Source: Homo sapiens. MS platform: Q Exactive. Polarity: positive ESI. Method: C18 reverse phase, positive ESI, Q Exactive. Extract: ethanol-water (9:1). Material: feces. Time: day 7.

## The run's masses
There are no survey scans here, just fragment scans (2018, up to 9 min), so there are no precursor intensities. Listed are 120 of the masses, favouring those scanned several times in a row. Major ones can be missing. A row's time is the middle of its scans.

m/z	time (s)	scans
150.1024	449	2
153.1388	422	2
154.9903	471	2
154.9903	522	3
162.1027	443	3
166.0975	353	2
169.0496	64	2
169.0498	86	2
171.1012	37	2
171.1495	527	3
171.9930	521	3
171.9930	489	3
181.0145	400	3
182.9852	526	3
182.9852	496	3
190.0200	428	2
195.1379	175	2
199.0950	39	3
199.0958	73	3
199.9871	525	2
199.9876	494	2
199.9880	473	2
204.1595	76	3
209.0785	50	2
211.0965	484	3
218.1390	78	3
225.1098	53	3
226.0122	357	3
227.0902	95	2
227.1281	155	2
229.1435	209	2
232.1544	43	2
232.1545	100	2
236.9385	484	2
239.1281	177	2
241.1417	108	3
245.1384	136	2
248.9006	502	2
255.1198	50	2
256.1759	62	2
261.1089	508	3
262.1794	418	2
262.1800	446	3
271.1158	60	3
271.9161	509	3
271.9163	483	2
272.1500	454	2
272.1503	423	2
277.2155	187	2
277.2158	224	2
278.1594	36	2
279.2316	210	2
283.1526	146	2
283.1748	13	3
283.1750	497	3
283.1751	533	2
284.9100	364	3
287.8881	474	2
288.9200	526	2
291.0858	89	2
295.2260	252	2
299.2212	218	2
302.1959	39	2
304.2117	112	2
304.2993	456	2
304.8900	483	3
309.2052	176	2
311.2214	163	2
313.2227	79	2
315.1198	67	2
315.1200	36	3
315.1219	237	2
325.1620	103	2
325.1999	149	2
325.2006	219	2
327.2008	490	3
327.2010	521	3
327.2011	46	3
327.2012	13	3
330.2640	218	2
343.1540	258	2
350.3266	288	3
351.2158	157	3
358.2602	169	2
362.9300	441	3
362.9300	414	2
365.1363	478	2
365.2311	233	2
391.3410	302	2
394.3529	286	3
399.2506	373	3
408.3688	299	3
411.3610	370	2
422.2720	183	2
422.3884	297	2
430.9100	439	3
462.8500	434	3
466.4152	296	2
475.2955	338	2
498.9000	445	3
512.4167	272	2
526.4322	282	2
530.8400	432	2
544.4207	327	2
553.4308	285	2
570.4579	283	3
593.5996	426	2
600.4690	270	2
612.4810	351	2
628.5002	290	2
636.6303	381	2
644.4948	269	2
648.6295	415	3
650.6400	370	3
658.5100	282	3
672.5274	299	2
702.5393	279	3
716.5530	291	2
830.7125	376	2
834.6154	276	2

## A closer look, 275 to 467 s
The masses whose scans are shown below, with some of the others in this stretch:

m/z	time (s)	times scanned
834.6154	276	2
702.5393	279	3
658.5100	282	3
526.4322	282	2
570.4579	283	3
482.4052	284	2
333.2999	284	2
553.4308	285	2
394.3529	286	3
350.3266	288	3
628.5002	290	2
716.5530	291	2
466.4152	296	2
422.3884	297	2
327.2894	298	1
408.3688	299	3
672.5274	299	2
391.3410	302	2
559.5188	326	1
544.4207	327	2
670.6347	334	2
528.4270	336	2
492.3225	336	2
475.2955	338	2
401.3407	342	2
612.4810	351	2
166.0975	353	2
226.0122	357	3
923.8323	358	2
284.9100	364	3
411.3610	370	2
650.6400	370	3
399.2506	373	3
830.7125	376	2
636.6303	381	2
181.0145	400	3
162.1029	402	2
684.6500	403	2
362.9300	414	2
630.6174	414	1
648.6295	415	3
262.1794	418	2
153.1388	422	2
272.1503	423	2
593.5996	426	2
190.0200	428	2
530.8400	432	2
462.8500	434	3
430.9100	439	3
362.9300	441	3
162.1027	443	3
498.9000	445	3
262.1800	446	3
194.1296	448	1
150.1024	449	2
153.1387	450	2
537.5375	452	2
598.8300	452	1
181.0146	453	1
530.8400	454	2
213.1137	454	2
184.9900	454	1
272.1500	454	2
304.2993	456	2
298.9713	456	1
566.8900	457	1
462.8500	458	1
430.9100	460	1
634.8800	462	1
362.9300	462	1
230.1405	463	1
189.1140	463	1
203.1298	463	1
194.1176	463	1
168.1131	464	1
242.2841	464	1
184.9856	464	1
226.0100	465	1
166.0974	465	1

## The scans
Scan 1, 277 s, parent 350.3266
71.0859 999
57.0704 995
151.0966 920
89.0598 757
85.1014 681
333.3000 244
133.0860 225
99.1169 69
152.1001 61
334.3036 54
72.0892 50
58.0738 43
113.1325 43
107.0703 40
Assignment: [M+NH4]+ of C19H40O4; a weak lead is 2-[2-(2-tridecoxyethoxy)ethoxy]ethanol, CCCCCCCCCCCCCOCCOCCOCCO or something close to it. Likely class: Organooxygen compounds.
Peaks: 57.0704 = C4H9+; 71.0859 = C5H11+; 85.1014 = C6H13+; 99.1169 = C7H15+; 113.1325 = C8H17+; 151.0966 = C6H15O4+ loss of C13H29N; 333.3000 = C19H41O4+ loss of NH3

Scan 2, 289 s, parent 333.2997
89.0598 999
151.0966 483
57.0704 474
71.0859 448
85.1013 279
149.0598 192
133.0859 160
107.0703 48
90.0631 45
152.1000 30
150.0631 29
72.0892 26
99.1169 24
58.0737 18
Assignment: Appears at about the same time as scan 1, and the two masses fit one molecule, C19H40O4, as [M+NH4]+ there and [M+H]+ here. So this ion is probably C19H41O4+.
Peaks: 57.0704 = C4H9+; 71.0859 = C5H11+; 85.1013 = C6H13+; 107.0703 = C4H11O3+; 151.0966 = C6H15O4+ loss of C13H26

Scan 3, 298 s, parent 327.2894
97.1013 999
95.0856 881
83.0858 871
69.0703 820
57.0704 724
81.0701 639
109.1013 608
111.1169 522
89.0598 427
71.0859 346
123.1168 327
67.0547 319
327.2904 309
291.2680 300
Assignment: Level 3: related to FA 18:1, with +C2H4O (+44.0262 Da). Formula C20H38O3, [M+H]+. The link is tentative.
Peaks: 57.0704 = C4H9+; 67.0547 = C5H7+; 69.0703 = C5H9+; 71.0859 = C5H11+; 81.0701 = C6H9+; 83.0858 = C6H11+; 95.0856 = C7H11+; 97.1013 = C7H13+; 109.1013 = C8H13+; 111.1169 = C8H15+; 123.1168 = C9H15+; 291.2680 = C20H35O+ loss of 2 H2O; 327.2904 = C20H39O3+ precursor

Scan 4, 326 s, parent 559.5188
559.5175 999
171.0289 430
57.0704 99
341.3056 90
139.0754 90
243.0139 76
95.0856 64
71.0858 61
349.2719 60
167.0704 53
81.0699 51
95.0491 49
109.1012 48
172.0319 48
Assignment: Best ion formula, uncertain: C34H68N2NaO2+. Another ion of the same compound would help confirm this.

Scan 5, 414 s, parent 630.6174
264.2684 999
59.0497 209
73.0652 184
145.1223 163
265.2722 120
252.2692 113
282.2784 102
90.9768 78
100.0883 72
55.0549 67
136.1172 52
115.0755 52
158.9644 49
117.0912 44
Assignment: Cer 18:1;O2/24:1, C42H81NO3, [M+H-H2O]+; ceramide by its class-specific fragments.
Peaks: 55.0549 = C4H7+; 59.0497 = C3H7O+; 73.0652 = C4H9O+; 115.0755 = C6H11O2+; 117.0912 = C6H13O2+; 145.1223 = C8H17O2+; 252.2692 = C17H34N+; 264.2684 = C18H34N+; 282.2784 = C18H36NO+

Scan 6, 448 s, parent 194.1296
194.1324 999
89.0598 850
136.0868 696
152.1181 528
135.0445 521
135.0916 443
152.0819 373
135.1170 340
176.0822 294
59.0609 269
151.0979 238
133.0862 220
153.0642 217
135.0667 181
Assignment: Mass differences fit C2H2O to 152.1181, C3H6 to 152.0819. Small ions: 152.1181 C8H14N3+, 136.0868 C7H10N3+, 135.1170 C10H15+, 135.0916 C8H11N2+, 59.0609 C2H7N2+. No formula scored well. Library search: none.

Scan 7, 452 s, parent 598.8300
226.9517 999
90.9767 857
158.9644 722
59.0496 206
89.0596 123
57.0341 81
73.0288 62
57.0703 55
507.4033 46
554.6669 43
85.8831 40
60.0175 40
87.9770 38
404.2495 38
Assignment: Reads as inorganic or metal-containing ion.

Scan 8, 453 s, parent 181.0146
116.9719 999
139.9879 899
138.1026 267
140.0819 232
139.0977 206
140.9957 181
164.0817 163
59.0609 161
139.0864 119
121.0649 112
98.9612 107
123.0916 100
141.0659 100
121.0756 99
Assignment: Probably not a sample metabolite as such: nickel adduct ion, NiC6H9N3+.

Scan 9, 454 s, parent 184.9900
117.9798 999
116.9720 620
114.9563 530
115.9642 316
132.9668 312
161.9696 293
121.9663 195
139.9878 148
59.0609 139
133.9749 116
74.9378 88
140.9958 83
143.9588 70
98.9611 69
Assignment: Reads as inorganic or metal-containing ion.

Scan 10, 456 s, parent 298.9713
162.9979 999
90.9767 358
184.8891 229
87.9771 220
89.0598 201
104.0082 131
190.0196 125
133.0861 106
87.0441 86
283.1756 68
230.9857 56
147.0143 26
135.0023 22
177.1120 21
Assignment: Small ions: 89.0598 C4H9O2+, 87.0441 C4H7O2+. No formula scored well. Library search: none.

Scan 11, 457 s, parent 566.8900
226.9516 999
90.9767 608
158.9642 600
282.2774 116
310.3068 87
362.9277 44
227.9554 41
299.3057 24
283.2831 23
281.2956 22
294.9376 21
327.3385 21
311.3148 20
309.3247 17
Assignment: Reads as salt cluster ion.

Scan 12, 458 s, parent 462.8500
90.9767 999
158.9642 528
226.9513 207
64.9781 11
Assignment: Probably not a sample metabolite as such: salt cluster ion, C4H8O10Cl2Na6K+.

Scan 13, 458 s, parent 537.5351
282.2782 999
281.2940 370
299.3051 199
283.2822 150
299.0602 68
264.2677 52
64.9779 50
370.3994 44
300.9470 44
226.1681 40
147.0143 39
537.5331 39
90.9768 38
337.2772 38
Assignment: [M+H]+ of C34H68N2O2; a weak lead is N-[2-(hexadecanoylamino)ethyl]hexadecanamide, CCCCCCCCCCCCCCCC(=O)NCCNC(=O)CCCCCCCCCCCCCCC or something close to it. Likely class: Fatty Acyls.
Peaks: 264.2677 = C18H34N+; 281.2940 = C18H37N2+; 282.2782 = C18H36NO+; 299.3051 = C18H39N2O+; 537.5331 = C34H69N2O2+ precursor

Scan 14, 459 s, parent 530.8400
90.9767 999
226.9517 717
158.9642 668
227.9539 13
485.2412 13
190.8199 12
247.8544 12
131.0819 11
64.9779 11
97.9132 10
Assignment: Probably not a sample metabolite as such: salt cluster ion, C5H9O12Cl2Na7K+.

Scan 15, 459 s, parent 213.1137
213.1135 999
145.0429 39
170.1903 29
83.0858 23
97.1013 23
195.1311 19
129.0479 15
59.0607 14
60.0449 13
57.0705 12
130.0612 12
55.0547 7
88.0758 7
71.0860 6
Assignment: Best ion formula, uncertain: C12H13N4+. Another ion of the same compound would help confirm this.

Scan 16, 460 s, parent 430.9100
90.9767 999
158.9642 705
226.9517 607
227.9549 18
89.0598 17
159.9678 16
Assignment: Reads as salt cluster ion.

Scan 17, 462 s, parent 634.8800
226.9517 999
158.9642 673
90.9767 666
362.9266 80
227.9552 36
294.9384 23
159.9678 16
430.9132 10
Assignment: Reads as salt cluster ion.

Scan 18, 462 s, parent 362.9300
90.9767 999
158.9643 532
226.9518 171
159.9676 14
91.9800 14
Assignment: Reads as salt cluster ion.

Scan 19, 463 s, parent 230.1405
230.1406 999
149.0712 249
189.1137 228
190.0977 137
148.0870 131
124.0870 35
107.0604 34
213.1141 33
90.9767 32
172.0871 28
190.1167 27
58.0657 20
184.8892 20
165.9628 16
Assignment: Best ion formula, uncertain: C12H16N5+. Likely class: Diazines.
Peaks: 58.0657 = C3H8N+ loss of C9H8N4; 107.0604 = C6H7N2+ loss of C6H9N3; 124.0870 = C6H10N3+ loss of C6H6N2; 148.0870 = C8H10N3+ loss of C4H6N2; 172.0871 = C10H10N3+ loss of C2H6N2; 189.1137 = C10H13N4+ loss of C2H3N; 213.1141 = C12H13N4+ loss of NH3; 230.1406 = C12H16N5+ precursor

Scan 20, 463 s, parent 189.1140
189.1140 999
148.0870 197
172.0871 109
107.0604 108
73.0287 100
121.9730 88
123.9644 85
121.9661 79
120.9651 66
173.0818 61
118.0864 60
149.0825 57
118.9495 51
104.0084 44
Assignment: Ion formula C10H13N4+; adduct and structure open. May be an in-source fragment.

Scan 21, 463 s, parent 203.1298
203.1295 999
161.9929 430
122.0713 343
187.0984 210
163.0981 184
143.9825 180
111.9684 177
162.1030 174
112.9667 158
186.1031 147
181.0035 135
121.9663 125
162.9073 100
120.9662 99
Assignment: Best ion formula, uncertain: C11H15N4+.

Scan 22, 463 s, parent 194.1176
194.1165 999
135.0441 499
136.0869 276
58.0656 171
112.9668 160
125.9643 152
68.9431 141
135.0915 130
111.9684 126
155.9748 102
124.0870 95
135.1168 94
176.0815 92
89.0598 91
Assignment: C11H16NO2+; most likely C11H15NO2 as [M+H]+. No structure assigned.

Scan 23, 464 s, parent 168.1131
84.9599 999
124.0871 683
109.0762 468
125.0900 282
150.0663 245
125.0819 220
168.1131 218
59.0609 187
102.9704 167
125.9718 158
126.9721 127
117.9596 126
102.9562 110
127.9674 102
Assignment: C8H14N3O+; most likely C8H13N3O as [M+H]+. No structure assigned. Some main peaks are unassigned, so the spectrum may be mixed.

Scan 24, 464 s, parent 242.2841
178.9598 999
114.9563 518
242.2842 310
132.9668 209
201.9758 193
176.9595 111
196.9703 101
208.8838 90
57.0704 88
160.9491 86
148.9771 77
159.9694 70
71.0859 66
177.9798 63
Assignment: Ion formula C16H36N+; adduct and structure open. A better scan would help confirm this. Some main peaks are unassigned, so the spectrum may be mixed.

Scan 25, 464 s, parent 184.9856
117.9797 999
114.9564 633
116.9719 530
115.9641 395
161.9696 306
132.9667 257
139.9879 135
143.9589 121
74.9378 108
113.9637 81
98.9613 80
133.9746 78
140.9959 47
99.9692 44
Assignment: Reads as inorganic or metal-containing ion.

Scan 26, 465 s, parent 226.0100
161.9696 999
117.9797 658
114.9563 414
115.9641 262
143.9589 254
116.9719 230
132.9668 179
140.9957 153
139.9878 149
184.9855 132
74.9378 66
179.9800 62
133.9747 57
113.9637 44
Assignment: Reads as inorganic or metal-containing ion.

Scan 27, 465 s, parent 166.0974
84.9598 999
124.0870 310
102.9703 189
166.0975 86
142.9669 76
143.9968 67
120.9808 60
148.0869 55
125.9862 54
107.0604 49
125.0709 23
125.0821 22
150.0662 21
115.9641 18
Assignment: Best ion formula, uncertain: C8H12N3O+. A better scan would help confirm this. Some main peaks are unassigned, so the spectrum may be mixed.

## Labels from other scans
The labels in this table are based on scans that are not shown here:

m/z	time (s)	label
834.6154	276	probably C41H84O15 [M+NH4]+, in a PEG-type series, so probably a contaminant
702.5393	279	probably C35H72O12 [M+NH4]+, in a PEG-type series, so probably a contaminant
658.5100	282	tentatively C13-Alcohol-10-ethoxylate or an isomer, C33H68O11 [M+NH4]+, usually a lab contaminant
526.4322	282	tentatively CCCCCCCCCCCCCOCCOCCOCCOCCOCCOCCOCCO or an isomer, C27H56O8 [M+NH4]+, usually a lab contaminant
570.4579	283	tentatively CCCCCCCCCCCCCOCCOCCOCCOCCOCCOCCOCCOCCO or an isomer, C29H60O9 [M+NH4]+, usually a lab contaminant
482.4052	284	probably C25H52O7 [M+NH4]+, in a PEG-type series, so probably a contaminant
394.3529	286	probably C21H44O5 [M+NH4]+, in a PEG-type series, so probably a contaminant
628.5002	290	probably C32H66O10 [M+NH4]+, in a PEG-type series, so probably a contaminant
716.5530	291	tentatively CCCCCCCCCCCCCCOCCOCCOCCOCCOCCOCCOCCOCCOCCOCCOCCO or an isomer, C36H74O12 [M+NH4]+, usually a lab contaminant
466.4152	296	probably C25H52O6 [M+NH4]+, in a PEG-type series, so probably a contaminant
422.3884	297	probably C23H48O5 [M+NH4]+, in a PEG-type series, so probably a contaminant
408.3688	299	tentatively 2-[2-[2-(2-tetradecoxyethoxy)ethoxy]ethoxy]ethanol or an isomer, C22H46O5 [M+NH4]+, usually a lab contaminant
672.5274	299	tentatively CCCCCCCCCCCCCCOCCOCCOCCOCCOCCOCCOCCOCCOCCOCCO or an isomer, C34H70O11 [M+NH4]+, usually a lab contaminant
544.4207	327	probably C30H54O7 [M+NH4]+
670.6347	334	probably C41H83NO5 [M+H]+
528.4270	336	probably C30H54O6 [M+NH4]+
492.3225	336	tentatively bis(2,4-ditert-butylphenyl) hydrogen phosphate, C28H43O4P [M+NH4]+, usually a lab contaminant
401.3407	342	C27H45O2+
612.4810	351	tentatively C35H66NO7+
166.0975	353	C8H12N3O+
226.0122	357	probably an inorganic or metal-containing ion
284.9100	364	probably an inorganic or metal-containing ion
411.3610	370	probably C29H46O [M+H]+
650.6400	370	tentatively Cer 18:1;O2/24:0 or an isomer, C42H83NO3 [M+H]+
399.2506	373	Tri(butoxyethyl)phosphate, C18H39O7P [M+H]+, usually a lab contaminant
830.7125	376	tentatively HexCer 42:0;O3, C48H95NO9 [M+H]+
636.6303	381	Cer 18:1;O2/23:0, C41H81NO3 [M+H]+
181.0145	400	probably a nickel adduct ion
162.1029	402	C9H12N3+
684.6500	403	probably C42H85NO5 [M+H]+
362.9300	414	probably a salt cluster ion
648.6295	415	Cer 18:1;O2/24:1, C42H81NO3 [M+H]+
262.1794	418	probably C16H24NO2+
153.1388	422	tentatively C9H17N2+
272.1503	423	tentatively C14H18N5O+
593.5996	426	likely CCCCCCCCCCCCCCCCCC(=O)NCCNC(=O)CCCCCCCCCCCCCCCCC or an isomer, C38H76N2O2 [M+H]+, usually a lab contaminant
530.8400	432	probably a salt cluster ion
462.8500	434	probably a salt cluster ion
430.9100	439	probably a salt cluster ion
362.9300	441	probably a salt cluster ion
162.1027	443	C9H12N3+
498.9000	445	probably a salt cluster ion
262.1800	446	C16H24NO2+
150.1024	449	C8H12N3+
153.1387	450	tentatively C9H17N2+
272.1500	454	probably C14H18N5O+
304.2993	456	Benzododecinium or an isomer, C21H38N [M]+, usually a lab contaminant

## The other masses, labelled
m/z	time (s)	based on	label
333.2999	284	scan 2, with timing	probably [M+H]+ of the molecule that gives 350.3266 (tentatively 2-[2-(2-tridecoxyethoxy)ethoxy]ethanol or an isomer), usually a lab contaminant
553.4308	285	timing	probably [M+H]+ of the molecule that gives 570.4579 (tentatively CCCCCCCCCCCCCOCCOCCOCCOCCOCCOCCOCCOCCO or an isomer), usually a lab contaminant
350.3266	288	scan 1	tentatively 2-[2-(2-tridecoxyethoxy)ethoxy]ethanol or an isomer, C19H40O4 [M+NH4]+, usually a lab contaminant
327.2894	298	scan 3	probably C20H38O3 [M+H]+
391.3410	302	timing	probably [M+H]+ of the molecule that gives 408.3688 (C22H46O5), usually a lab contaminant
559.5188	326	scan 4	tentatively C34H68N2NaO2+
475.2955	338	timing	probably [M+H]+ of the molecule that gives 492.3225 (C28H43O4P), usually a lab contaminant
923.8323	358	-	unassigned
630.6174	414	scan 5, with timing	probably [M+H-H2O]+ of the molecule that gives 648.6295 (Cer 18:1;O2/24:1)
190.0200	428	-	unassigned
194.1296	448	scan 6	unassigned
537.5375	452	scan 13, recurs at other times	tentatively N-[2-(hexadecanoylamino)ethyl]hexadecanamide or an isomer, C34H68N2O2 [M+H]+, usually a lab contaminant (perhaps background, or a peak's tail)
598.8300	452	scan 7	probably an inorganic or metal-containing ion
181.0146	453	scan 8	probably a nickel adduct ion
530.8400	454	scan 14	probably a salt cluster ion
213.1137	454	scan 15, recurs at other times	tentatively C12H13N4+ (perhaps background, or a peak's tail)
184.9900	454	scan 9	probably an inorganic or metal-containing ion
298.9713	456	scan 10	unassigned
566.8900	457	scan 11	probably a salt cluster ion
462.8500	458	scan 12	probably a salt cluster ion
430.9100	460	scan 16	probably a salt cluster ion
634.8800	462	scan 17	probably a salt cluster ion
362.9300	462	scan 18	probably a salt cluster ion
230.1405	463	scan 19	tentatively C12H16N5+
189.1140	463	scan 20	probably C10H13N4+
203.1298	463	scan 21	tentatively C11H15N4+
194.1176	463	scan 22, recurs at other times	probably C11H15NO2 [M+H]+ (perhaps background, or a peak's tail)
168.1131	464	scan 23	probably C8H13N3O [M+H]+ (the spectrum may be mixed)
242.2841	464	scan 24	probably C16H36N+ (the spectrum may be mixed)
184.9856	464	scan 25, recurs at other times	probably an inorganic or metal-containing ion (perhaps background, or a peak's tail)
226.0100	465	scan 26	probably an inorganic or metal-containing ion
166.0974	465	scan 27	tentatively C8H12N3O+ (the spectrum may be mixed)

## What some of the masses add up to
- At 283 s, 2 masses probably come from one molecule, tentatively CCCCCCCCCCCCCOCCOCCOCCOCCOCCOCCOCCOCCO or an isomer (C29H60O9), usually a lab contaminant: 570.4579 [M+NH4]+ and 553.4308 [M+H]+.
- At 288 s, 2 masses probably come from one molecule, tentatively 2-[2-(2-tridecoxyethoxy)ethoxy]ethanol or an isomer (C19H40O4), usually a lab contaminant: 350.3266 [M+NH4]+ and 333.2999 [M+H]+.
- At 299 s, 2 masses probably come from one molecule, tentatively 2-[2-[2-(2-tetradecoxyethoxy)ethoxy]ethoxy]ethanol or an isomer (C22H46O5), usually a lab contaminant: 408.3688 [M+NH4]+ and 391.3410 [M+H]+.
- At 336 s, 2 masses probably come from one molecule, tentatively bis(2,4-ditert-butylphenyl) hydrogen phosphate (C28H43O4P), usually a lab contaminant: 492.3225 [M+NH4]+ and 475.2955 [M+H]+.
- At 415 s, 2 masses probably come from one molecule, Cer 18:1;O2/24:1 (C42H81NO3): 648.6295 [M+H]+ and 630.6174 [M+H-H2O]+.